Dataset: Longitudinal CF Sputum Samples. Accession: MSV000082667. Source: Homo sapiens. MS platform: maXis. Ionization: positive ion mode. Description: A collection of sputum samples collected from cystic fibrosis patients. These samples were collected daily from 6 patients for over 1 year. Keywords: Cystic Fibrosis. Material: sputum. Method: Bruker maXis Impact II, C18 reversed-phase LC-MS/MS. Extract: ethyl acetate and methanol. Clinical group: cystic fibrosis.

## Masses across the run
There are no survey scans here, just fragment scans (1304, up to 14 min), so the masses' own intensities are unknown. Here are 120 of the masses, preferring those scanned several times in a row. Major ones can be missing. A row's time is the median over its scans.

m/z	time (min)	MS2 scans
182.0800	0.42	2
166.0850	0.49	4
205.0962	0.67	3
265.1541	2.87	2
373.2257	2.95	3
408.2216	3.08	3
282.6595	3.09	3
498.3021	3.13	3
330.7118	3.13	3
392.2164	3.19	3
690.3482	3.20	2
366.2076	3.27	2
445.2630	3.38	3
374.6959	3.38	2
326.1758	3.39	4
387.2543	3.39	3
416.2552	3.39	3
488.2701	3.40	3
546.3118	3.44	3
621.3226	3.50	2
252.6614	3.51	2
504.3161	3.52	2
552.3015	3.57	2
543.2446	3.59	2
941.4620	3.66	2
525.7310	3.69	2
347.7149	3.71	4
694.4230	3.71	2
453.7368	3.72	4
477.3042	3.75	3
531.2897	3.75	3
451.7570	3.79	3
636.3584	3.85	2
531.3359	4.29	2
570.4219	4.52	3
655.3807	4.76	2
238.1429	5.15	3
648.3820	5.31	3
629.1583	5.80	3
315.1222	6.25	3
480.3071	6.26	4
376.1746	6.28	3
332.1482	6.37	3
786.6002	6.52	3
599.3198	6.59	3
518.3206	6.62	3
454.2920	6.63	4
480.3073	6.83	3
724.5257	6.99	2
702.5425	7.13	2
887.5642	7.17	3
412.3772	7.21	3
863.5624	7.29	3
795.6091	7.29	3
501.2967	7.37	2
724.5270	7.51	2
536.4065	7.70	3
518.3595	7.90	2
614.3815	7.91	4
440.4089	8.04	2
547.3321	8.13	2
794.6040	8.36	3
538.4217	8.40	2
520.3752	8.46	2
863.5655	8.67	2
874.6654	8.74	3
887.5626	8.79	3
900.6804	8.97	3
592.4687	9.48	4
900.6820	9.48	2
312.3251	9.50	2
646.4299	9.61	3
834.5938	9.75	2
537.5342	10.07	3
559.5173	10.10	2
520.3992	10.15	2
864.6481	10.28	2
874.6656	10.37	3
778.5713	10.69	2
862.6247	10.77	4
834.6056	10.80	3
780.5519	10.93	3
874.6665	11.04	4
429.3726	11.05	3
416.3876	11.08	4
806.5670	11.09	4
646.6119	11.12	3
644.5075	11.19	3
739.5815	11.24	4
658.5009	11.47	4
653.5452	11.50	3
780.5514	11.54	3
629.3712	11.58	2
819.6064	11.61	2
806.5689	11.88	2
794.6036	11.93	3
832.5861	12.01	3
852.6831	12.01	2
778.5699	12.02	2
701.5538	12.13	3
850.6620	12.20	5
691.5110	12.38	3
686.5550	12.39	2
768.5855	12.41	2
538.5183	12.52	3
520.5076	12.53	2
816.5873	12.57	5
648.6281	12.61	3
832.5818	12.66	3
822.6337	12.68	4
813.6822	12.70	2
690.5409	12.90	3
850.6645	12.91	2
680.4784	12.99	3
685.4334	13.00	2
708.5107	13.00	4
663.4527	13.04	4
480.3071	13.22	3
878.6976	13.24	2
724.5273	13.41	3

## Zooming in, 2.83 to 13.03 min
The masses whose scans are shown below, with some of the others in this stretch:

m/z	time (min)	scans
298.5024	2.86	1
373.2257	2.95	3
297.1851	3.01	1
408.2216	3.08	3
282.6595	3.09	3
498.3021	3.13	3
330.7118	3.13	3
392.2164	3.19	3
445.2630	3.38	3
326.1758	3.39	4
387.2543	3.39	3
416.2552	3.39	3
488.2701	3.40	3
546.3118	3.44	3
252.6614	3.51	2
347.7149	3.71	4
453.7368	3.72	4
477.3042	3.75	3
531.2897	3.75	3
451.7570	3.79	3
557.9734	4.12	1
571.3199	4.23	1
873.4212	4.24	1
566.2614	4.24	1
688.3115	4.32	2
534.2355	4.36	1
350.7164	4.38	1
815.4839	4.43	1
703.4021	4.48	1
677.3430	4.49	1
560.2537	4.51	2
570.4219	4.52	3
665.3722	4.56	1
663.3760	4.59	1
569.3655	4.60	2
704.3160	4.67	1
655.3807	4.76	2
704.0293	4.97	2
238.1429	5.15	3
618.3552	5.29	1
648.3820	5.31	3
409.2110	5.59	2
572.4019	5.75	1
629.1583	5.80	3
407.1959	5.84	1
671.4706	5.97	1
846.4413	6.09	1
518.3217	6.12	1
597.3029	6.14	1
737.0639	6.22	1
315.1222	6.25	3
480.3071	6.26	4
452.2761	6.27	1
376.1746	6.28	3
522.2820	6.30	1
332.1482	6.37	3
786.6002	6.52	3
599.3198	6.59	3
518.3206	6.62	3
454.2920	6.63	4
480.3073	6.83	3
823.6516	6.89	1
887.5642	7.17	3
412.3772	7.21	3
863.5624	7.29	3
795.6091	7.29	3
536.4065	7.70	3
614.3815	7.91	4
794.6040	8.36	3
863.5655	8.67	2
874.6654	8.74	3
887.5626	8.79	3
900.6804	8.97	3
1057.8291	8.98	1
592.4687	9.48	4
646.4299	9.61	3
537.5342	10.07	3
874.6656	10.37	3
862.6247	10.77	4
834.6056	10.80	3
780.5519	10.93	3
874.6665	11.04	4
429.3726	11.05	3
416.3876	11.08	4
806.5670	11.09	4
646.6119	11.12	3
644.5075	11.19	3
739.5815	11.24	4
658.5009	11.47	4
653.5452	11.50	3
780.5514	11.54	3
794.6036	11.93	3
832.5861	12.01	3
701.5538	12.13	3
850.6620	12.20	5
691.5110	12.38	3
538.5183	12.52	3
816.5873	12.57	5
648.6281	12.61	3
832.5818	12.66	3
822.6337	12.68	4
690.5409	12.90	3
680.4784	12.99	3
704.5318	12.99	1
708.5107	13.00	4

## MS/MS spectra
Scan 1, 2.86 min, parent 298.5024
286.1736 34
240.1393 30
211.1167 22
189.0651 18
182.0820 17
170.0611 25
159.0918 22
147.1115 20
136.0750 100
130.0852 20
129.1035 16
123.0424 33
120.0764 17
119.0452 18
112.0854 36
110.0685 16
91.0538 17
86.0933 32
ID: By mass alone: 91.0538 C7H7+. Possible markers: 91.0538 (benzyl or tropylium).

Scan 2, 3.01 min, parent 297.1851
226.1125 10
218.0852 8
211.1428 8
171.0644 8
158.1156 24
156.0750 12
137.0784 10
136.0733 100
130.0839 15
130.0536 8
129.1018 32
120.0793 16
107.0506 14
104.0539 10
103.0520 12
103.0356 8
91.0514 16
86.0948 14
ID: No confident match or formula.

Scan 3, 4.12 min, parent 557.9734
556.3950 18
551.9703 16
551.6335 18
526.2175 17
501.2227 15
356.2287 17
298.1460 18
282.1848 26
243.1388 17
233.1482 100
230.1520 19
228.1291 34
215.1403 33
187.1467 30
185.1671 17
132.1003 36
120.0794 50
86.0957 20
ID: By mass alone: 120.0794 C8H10N+, 86.0957 C5H12N+. Possible markers: 120.0794 (phenylalanine immonium), 86.0957 (leucine or isoleucine immonium).

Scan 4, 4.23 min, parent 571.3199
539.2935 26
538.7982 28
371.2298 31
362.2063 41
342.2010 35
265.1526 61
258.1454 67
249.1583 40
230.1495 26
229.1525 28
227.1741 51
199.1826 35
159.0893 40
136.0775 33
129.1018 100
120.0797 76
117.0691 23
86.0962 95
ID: By mass alone: 129.1018 C6H13N2O+, 120.0797 C8H10N+, 117.0691 C9H9+, 86.0962 C5H12N+. Possible markers: 120.0797 (phenylalanine immonium), 86.0962 (leucine or isoleucine immonium).

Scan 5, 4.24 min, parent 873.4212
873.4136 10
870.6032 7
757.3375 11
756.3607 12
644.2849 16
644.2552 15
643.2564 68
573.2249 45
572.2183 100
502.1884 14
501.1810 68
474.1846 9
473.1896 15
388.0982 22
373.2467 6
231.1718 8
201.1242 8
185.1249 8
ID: Unknown.

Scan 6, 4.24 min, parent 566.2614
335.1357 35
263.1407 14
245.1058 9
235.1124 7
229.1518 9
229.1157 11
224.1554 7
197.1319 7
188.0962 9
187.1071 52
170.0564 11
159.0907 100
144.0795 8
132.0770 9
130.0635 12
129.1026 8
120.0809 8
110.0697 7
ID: Ion C29H36N5O7+, likely [M+H]+ of C29H35N5O7; structure open. This scan alone may not settle the call.
Fragment ions:
335.1357: C20H19N2O3+
263.1407: C19H19O+
245.1058: C17H13N2+
229.1157: C10H17N2O4+
197.1319: C15H17+
187.1071: C8H15N2O3+
170.0564: C8H10O4+•
159.0907: C10H11N2+
144.0795: C10H10N+
130.0635: C9H8N+
120.0809: C8H10N+
110.0697: C5H8N3+

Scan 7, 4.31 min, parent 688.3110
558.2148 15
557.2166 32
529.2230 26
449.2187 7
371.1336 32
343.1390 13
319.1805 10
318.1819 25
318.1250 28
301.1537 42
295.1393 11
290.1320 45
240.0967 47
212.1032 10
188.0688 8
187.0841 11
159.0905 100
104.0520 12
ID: By mass alone: 159.0905 C10H11N2+. Possible markers: 159.0905 (tryptophan immonium).

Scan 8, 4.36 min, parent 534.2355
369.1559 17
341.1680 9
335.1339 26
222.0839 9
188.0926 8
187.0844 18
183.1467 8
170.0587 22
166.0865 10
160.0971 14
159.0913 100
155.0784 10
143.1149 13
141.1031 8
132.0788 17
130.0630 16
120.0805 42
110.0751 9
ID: Best ion formula, uncertain: C28H32N5O6+. This scan alone may not settle the call.
Fragment ions:
341.1680: C16H25N2O6+ (loss of C12H7N3)
188.0926: C9H10N5+
187.0844: C11H11N2O+
170.0587: C11H8NO+
159.0913: C10H11N2+
155.0784: C5H9N5O+•
120.0805: C8H10N+
Structure candidates for C28H31N5O6 [M+H]+, most likely first:
CC(NC(=O)C1CCC(=O)N1)C(=O)NC(Cc1c[nH]c2ccccc12)C(=O)NC(Cc1ccccc1)C(=O)O (in silico) (0.10)
not listed (0.90)

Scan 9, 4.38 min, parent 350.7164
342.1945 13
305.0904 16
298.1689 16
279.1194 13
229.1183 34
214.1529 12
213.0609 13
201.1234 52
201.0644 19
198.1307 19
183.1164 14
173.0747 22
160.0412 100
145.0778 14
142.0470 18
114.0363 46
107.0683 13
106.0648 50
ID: By mass alone: 106.0648 C7H8N+.

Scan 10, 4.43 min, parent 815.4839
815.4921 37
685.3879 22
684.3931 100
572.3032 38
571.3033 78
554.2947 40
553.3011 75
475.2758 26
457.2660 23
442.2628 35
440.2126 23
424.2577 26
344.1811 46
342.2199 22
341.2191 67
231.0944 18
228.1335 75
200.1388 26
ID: Best ion formula, uncertain: C37H67N8O12+.
Fragment ions:
572.3032: C28H46NO11+
554.2947: C28H44NO10+
553.3011: C23H45N4O11+
457.2660: C26H37N2O5+
344.1811: C16H22N7O2+
228.1335: C10H18N3O3+
200.1388: C9H18N3O2+

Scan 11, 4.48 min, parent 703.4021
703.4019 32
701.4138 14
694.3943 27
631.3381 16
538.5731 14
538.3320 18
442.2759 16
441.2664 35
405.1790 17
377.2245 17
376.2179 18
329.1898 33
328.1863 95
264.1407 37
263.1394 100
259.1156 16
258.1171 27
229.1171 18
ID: Ion C35H55N6O9+, likely [M+H]+ of C35H54N6O9; structure open. This scan alone may not settle the call.
Fragment ions:
703.4019: C35H55N6O9+ precursor
631.3381: C31H47N6O8+ (loss of C4H8O)
441.2664: C21H37N4O6+
263.1394: C17H17N3+•
259.1156: C12H19O6+

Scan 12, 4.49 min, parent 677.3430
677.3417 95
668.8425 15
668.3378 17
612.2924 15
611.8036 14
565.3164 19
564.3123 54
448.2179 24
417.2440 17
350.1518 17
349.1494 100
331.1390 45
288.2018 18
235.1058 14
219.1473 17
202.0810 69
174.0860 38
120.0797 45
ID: By mass alone: 120.0797 C8H10N+. Possible markers: 120.0797 (phenylalanine immonium).

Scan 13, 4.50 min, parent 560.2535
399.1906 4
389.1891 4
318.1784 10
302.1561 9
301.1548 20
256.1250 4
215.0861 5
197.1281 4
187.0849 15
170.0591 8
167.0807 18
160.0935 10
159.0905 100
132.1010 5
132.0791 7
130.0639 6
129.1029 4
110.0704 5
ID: Best ion formula, uncertain: C27H38N5O6S+.
Fragment ions:
318.1784: C17H24N3O3+
301.1548: C14H25N2O3S+
197.1281: C10H17N2O2+
187.0849: C11H11N2O+
167.0807: C8H11N2O2+
159.0905: C10H11N2+
132.1010: C6H14NO2+
132.0791: C9H10N+
130.0639: C9H8N+
110.0704: C5H8N3+

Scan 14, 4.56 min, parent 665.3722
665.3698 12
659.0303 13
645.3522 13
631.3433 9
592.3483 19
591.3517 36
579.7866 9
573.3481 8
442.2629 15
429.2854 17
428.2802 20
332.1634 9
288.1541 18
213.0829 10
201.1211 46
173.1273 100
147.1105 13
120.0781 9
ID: Unassigned.

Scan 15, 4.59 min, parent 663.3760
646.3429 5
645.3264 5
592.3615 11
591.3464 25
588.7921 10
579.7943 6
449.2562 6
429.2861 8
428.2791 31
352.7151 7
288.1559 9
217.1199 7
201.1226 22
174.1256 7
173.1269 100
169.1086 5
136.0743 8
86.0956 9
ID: By mass alone: 174.1256 C12H16N+, 86.0956 C5H12N+.

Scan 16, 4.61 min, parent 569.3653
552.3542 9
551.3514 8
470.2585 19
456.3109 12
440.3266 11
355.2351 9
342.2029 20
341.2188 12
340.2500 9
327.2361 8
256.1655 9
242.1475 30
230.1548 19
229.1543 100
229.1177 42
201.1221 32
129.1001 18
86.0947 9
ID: Best ion formula, uncertain: C27H49N6O7+. This scan alone may not settle the call.
Fragment ions:
551.3514: C27H47N6O6+ (loss of H2O)
470.2585: C21H36N5O7+ (loss of C6H13N)
342.2029: C18H30O6+•
341.2188: C18H31NO5+•
327.2361: C16H31N4O3+
242.1475: C11H20N3O3+
201.1221: C9H17N2O3+

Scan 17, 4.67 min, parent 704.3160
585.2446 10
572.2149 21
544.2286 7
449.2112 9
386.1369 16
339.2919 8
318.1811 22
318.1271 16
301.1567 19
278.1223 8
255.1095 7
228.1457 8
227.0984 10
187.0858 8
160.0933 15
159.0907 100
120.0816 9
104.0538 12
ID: By mass alone: 159.0907 C10H11N2+. Possible markers: 159.0907 (tryptophan immonium).

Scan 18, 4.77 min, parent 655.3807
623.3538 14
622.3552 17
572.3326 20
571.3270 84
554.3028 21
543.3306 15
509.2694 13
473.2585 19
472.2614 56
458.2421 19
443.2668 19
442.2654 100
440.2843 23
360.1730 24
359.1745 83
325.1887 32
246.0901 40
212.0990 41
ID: Mass differences fit CH4O to 623.3538.

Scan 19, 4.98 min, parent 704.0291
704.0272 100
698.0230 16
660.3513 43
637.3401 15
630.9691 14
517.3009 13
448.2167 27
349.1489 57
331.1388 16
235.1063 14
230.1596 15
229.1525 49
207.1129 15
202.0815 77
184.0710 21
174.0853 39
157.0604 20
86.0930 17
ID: By mass alone: 174.0853 C6H12N3O3+.

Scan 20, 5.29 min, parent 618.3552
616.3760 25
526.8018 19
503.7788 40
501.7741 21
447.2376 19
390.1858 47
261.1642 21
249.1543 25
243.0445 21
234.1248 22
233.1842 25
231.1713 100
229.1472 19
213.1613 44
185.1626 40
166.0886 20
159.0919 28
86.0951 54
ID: By mass alone: 86.0951 C5H12N+. Possible markers: 86.0951 (leucine or isoleucine immonium).

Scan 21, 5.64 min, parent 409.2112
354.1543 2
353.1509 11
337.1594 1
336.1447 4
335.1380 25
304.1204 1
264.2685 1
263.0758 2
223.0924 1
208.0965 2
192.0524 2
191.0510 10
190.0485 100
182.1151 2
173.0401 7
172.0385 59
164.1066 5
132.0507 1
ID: Best ion formula, uncertain: C24H29N2O4+. This scan alone may not settle the call.
Fragment ions:
335.1380: C20H19N2O3+ (loss of C4H10O)
190.0485: C10H8NO3+
172.0385: C10H6NO2+
164.1066: C10H14NO+

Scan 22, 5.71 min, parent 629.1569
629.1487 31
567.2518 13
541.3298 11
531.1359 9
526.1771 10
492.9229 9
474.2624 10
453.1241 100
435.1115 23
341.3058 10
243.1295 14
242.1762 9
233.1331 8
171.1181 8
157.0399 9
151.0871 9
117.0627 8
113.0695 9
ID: Mass differences fit C6H8O6 to 453.1241. By mass alone: 113.0695 C5H9N2O+.

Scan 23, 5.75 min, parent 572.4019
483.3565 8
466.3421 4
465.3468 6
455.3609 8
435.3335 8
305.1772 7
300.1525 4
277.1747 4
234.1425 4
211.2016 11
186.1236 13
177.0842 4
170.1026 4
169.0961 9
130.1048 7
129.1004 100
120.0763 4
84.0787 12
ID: Ion C28H54N5O7+, likely [M+H]+ of C28H53N5O7; structure open. This scan alone may not settle the call.
Fragment ions:
277.1747: C12H25N2O5+
169.0961: C8H13N2O2+
129.1004: C6H13N2O+
120.0763: C3H10N3O2+
Structure candidates for C28H53N5O7 [M+H]+, most likely first:
CCCCCCCCCCCCCC(=O)NCC(=O)NC(CCCCN)C(=O)NC(CO)C(=O)NC(C)C(=O)O (in silico) (0.10)
not listed (0.90)

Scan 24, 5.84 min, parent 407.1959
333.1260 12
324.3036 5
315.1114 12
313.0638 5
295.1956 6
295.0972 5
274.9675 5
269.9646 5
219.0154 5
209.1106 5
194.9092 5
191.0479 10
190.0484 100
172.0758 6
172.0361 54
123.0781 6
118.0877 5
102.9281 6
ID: Best ion formula, uncertain: C24H27N2O4+. Another ion of the same compound would help confirm this.
Fragment ions:
190.0484: C10H8NO3+

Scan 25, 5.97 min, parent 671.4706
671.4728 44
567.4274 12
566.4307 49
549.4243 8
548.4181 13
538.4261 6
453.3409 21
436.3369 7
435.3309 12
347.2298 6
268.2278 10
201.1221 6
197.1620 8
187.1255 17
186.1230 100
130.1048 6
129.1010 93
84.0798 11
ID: Ion C33H63N6O8+, likely [M+H]+ of C33H62N6O8; structure open.
Fragment ions:
671.4728: C33H63N6O8+ precursor
567.4274: C27H59N4O8+ (loss of C6H4N2)
566.4307: C28H60N3O8+ (loss of C5H3N3)
435.3309: C24H43N4O3+
347.2298: C20H31N2O3+
201.1221: C9H17N2O3+
186.1230: C8H16N3O2+
129.1010: C6H13N2O+
84.0798: C5H10N+

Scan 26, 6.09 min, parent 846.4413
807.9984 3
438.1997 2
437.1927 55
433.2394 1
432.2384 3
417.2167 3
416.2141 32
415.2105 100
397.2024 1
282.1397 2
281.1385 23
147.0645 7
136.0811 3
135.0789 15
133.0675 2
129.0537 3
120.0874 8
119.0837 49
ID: Tentatively Austinoneol, C=C1C2(C)CC3=C(C)C4(C=CC(=O)OC4(C)C)CCC3(C)C1(C(=O)OC)C(=O)C2O or a related isomer (C24H30O6, [2M+NH4]+). Another ion of the same compound would help confirm this.
Fragment ions:
437.1927: C26H29O6+
281.1385: C18H19NO2+•
147.0645: C6H11O4+
135.0789: C9H11O+
119.0837: C9H11+

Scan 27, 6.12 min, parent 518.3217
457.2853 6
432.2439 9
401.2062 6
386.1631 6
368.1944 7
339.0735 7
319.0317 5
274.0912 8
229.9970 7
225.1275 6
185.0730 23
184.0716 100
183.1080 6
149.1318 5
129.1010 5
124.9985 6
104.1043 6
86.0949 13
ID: Ion C26H49NO7P+, likely [M+H]+ of C26H48NO7P; structure open.
Fragment ions:
401.2062: C20H34O6P+ (loss of C6H15NO)
149.1318: C11H17+
124.9985: C2H6O4P+
86.0949: C5H12N+

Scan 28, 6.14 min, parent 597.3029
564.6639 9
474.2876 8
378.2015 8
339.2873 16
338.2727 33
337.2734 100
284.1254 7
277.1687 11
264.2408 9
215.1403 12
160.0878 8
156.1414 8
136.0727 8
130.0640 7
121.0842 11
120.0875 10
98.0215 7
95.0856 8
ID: Best ion formula, uncertain: C27H50O12P+. This scan alone may not settle the call.

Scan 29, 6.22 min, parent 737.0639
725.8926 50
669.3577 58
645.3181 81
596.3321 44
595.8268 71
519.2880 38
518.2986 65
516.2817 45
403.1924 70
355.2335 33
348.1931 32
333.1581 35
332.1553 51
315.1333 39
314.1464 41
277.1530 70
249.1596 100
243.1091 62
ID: Not annotated.

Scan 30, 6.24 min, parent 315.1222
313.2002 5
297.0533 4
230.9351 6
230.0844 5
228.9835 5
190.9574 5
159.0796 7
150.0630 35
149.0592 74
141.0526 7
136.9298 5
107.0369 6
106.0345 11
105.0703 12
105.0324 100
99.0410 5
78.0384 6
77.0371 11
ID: [M+H]+ of C18H18O5, probably Diethylene glycol dibenzoate, O=C(OCCOCCOC(=O)c1ccccc1)c1ccccc1.
Fragment ions:
159.0796: C11H11O+ (loss of C7H8O4)
149.0592: C9H9O2+ (*CCOC(=O)c1ccccc1)
105.0324: C7H5O+ benzoyl
77.0371: C6H5+ phenyl
Structure candidates for C18H18O5 [M+H]+, most likely first:
Diethylene glycol dibenzoate, O=C(OCCOCCOC(=O)c1ccccc1)c1ccccc1 (0.71)
not listed (0.29)

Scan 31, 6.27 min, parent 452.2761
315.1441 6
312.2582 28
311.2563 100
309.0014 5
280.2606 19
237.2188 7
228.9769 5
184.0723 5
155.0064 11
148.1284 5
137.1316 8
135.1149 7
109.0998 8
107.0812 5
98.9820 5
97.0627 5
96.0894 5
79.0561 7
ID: Ion formula C21H43NO7P+; adduct and structure open. This scan alone may not settle the call.
Fragment ions:
311.2563: C19H35O3+ (loss of C2H8NO4P)
280.2606: C18H34NO+ (loss of C3H9O6P)
237.2188: C16H29O+
137.1316: C10H17+
135.1149: C10H15+
109.0998: C8H13+

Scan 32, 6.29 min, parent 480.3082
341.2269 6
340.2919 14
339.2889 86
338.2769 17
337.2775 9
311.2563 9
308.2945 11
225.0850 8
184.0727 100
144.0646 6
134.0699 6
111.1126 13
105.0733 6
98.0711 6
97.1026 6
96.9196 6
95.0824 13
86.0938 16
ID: Ion formula C23H47NO7P+; adduct and structure open. This scan alone may not settle the call.

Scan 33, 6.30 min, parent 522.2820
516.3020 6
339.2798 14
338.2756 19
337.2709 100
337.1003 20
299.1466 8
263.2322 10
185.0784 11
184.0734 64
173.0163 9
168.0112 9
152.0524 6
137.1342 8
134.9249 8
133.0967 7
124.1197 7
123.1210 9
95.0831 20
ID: Ion C24H45NO9P+, likely [M+H]+ of C24H44NO9P; structure open.
Fragment ions:
337.2709: C21H37O3+ (loss of C3H8NO6P)
299.1466: C15H23O6+

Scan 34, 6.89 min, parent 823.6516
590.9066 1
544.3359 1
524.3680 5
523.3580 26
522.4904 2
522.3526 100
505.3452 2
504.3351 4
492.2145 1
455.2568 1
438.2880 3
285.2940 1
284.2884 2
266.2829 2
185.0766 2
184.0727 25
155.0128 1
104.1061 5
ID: A weak lead: PS O-38:0, C44H88NO9P, [M+NH4]+.
Fragment ions:
524.3680: C26H55NO7P+
522.3526: C26H53NO7P+
104.1061: C5H14NO+

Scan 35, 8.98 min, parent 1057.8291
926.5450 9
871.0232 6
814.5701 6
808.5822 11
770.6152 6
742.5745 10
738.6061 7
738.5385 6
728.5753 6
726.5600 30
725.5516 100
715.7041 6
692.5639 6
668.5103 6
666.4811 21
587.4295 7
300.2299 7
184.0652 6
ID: Best ion formula, uncertain: C63H114N2O8P+.
Fragment ions:
814.5701: C48H81NO7P+
808.5822: C46H83NO8P+
770.6152: C48H85NO4P+
742.5745: C45H79N2O4P+•
738.5385: C42H77NO7P+
725.5516: C41H78N2O6P+
668.5103: C42H71NO3P+
666.4811: C38H69NO6P+
300.2299: C20H30NO+

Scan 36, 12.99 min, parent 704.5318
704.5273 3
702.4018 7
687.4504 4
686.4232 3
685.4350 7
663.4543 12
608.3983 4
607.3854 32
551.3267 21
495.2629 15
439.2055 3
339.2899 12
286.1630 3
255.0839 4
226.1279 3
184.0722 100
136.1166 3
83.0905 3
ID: A weak lead: SM 32:3;O3, C37H71N2O7P, [M+NH4]+.

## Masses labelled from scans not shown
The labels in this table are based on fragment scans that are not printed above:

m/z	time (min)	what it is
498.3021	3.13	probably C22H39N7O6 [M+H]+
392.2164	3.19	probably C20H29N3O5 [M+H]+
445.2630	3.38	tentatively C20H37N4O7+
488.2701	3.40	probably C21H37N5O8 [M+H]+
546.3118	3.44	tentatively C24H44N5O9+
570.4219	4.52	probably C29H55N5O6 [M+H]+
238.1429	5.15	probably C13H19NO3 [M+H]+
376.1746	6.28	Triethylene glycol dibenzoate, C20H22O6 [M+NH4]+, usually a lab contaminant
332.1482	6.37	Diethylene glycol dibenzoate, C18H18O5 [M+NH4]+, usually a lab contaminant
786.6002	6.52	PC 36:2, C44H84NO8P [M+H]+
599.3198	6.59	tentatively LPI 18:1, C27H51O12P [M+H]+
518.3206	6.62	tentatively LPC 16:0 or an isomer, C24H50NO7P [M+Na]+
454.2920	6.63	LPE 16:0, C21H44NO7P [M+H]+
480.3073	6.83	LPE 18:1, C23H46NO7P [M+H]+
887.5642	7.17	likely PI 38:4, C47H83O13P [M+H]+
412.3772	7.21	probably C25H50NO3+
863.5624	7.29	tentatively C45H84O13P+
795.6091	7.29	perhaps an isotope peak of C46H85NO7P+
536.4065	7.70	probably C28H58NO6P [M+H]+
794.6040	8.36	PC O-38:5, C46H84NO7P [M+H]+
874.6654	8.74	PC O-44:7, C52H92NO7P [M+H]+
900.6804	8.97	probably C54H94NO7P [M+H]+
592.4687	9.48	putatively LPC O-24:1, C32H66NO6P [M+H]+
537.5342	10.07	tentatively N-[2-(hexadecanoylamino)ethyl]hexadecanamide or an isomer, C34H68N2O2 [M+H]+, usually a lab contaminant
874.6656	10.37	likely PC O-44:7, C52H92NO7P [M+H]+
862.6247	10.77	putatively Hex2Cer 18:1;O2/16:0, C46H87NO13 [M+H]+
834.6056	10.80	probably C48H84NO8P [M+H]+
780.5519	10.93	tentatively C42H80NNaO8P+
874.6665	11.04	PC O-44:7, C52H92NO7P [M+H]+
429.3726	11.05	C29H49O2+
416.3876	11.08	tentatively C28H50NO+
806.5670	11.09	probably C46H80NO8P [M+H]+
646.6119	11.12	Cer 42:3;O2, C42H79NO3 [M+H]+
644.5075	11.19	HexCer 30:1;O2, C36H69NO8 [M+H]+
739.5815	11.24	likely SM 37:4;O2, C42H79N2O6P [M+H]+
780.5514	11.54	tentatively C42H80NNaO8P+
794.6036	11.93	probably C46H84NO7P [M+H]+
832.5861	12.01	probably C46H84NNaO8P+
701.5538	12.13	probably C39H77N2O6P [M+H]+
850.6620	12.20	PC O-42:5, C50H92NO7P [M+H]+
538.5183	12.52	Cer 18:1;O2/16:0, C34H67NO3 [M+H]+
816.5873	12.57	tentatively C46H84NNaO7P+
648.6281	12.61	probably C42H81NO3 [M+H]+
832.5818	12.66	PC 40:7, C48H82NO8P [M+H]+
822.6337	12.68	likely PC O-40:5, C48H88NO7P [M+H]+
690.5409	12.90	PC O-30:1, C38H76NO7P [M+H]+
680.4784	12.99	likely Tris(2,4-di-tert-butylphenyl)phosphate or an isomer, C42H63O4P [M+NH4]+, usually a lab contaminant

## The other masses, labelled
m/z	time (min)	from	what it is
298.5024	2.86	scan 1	unknown
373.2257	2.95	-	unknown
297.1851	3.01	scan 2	unknown
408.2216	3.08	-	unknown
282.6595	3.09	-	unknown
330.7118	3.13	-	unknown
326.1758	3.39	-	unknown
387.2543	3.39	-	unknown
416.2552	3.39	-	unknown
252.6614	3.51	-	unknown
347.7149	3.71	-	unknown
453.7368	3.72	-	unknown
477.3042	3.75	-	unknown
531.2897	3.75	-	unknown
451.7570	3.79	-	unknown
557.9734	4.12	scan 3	unknown
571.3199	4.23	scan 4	unknown
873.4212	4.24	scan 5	unknown
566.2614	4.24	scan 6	probably C29H35N5O7 [M+H]+
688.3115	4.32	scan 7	unknown
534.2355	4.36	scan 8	tentatively C28H32N5O6+
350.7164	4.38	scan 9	unknown
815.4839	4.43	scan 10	tentatively C37H67N8O12+
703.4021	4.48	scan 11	probably C35H54N6O9 [M+H]+
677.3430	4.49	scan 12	unknown
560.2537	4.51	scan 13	tentatively C27H38N5O6S+
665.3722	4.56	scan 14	unknown
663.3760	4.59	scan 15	unknown
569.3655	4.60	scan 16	tentatively C27H49N6O7+
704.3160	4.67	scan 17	unknown
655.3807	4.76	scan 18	unknown
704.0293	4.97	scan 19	unknown
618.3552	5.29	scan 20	unknown
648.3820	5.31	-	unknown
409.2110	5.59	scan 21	tentatively C24H29N2O4+
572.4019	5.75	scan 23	probably C28H53N5O7 [M+H]+
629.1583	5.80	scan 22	unknown
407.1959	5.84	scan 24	tentatively C24H27N2O4+
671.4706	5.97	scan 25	probably C33H62N6O8 [M+H]+
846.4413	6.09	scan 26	tentatively Austinoneol or an isomer, C24H30O6 [2M+NH4]+
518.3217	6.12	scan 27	probably C26H48NO7P [M+H]+
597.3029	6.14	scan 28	tentatively C27H50O12P+
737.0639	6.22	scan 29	unknown
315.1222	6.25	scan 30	likely Diethylene glycol dibenzoate, C18H18O5 [M+H]+, usually a lab contaminant
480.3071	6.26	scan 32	probably C23H47NO7P+
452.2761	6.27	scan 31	probably C21H43NO7P+
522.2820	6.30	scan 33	probably C24H44NO9P [M+H]+
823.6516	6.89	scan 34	tentatively PS O-38:0, C44H88NO9P [M+NH4]+
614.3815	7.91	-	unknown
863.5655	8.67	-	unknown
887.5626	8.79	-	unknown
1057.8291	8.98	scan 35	tentatively C63H114N2O8P+
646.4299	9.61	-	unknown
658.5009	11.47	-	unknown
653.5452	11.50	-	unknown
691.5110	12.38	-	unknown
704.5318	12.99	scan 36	tentatively SM 32:3;O3, C37H71N2O7P [M+NH4]+
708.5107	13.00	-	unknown